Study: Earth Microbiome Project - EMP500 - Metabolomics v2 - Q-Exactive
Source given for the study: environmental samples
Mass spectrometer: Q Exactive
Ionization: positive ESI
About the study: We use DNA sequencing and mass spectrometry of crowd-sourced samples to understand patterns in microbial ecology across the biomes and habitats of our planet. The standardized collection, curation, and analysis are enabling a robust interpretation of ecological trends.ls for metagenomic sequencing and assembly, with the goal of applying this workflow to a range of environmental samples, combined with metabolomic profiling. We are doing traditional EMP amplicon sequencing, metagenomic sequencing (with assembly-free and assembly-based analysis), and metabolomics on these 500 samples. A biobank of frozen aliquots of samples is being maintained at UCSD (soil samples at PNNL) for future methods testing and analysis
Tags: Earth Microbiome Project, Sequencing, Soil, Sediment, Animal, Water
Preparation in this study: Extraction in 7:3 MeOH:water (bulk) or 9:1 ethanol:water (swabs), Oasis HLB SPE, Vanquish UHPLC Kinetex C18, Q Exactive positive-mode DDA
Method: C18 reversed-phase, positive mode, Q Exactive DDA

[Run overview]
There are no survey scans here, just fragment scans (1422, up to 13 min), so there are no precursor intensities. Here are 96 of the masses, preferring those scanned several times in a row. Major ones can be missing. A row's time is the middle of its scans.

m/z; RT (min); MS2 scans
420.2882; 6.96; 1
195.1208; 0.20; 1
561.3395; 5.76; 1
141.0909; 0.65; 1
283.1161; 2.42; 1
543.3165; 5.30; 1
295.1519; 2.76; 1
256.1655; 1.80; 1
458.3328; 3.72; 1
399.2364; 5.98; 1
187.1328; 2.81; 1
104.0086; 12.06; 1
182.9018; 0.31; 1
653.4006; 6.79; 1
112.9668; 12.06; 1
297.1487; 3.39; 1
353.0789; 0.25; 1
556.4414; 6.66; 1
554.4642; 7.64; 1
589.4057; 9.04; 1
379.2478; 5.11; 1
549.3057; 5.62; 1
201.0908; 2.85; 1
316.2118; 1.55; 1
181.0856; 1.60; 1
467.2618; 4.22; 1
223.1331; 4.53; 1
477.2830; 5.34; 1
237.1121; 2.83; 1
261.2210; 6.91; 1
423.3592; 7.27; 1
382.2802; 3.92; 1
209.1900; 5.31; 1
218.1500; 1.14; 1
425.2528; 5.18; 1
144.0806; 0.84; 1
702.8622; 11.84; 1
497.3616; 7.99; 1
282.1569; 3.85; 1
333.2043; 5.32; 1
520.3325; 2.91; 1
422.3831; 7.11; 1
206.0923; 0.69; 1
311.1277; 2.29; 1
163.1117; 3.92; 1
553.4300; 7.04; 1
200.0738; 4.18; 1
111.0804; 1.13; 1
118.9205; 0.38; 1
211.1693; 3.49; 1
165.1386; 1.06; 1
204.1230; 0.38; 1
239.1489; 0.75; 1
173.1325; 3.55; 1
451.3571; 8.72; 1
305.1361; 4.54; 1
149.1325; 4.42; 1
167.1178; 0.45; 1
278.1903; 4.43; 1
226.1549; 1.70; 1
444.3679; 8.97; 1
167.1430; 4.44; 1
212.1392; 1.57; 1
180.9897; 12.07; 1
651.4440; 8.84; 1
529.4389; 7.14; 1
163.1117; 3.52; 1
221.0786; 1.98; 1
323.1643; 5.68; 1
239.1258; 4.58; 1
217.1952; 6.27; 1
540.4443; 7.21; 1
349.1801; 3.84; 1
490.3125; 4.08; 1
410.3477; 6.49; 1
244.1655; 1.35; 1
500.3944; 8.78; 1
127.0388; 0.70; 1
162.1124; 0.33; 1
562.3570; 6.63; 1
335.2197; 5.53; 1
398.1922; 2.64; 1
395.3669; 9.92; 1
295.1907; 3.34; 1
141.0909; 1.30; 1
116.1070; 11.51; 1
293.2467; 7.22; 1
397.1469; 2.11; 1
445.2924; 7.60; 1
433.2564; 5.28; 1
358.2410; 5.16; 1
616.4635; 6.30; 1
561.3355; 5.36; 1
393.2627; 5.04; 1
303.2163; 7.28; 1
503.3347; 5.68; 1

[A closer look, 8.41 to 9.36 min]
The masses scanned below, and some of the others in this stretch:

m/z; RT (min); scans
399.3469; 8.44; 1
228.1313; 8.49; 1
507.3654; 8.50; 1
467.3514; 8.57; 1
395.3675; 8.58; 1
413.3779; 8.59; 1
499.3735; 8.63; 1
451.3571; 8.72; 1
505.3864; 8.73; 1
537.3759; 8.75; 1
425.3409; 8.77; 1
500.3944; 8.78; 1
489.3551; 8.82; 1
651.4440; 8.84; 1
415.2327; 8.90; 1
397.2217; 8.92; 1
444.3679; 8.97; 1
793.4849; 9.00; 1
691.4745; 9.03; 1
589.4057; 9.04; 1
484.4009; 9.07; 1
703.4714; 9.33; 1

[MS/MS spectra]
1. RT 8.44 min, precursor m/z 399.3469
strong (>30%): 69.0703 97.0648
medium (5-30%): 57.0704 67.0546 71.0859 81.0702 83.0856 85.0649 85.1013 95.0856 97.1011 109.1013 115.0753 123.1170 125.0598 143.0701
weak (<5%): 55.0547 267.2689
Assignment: C24H47O4+; most likely C24H46O4 as [M+H]+. No structure assigned.

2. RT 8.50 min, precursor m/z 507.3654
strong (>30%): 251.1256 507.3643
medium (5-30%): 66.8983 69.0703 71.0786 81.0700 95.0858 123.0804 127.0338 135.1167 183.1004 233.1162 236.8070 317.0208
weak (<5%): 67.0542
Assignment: Fragments: 251.1256 C12H20NaO4+, 233.1162 C14H17O3+, 123.0804 C8H11O+, 95.0858 C7H11+, 81.0700 C6H9+, 69.0703 C5H9+. Ion formula C28H52NaO6+; adduct and structure open.

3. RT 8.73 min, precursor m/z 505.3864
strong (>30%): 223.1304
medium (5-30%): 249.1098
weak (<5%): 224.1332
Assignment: Candidate ion formulas, none certain: C29H54NaO5+, score 0.11.

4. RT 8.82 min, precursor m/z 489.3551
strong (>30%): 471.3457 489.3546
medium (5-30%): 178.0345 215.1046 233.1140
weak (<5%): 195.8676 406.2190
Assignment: Peaks explained: 471.3457 C28H48NaO4+, 233.1140 C12H18NaO3+, 215.1046 C12H16NaO2+. C28H50NaO5+; most likely C28H50O5 as [M+Na]+. No structure assigned.

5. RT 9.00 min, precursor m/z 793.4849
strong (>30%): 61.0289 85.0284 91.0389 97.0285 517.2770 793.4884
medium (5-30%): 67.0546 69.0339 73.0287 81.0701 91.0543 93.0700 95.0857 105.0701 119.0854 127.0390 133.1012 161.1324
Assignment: Small ions: 97.0285 C5H5O2+, 91.0543 C7H7+, 91.0389 C3H7O3+, 85.0284 C4H5O2+, 61.0289 C2H5O2+. Possible markers: 91.0543 (benzyl or tropylium).

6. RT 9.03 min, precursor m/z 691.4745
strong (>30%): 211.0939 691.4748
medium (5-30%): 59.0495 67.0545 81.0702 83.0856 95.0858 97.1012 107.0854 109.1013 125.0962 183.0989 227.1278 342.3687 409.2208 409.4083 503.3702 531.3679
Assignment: Peaks explained: 503.3702 C29H52NaO5+, 211.0939 C9H16NaO4+, 97.1012 C7H13+. Ion formula probably C38H68NaO9+.

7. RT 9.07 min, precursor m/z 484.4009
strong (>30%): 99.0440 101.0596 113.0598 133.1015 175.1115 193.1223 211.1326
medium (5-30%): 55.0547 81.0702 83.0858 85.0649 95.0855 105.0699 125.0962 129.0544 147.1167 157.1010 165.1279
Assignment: Fragments: 211.1326 C12H19O3+, 193.1223 C12H17O2+, 101.0596 C5H9O2+, 99.0440 C5H7O2+. C28H54NO5+; most likely C28H50O5 as [M+NH4]+. No structure assigned.

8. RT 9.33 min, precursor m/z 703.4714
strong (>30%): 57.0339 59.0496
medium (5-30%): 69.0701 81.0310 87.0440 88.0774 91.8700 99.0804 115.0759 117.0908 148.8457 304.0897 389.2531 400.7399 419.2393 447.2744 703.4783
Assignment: Small ions: 117.0908 C6H13O2+, 99.0804 C6H11O+, 87.0440 C4H7O2+, 59.0496 C3H7O+, 57.0339 C3H5O+.

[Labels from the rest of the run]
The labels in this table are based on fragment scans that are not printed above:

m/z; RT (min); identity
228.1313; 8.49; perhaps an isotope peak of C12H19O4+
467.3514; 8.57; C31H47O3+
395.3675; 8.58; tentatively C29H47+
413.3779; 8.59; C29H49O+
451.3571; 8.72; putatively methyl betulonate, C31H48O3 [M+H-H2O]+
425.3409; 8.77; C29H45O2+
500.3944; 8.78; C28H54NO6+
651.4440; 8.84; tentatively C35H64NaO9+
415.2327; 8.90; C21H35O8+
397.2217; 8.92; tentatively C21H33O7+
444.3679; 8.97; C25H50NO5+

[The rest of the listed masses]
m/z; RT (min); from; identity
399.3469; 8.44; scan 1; probably C24H46O4 [M+H]+
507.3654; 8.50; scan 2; C28H52NaO6+
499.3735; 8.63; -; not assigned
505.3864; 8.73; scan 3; not assigned
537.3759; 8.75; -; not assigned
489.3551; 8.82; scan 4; probably C28H50O5 [M+Na]+
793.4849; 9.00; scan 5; not assigned
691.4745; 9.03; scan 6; tentatively C38H68NaO9+
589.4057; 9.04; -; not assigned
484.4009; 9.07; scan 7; probably C28H50O5 [M+NH4]+
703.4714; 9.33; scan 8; not assigned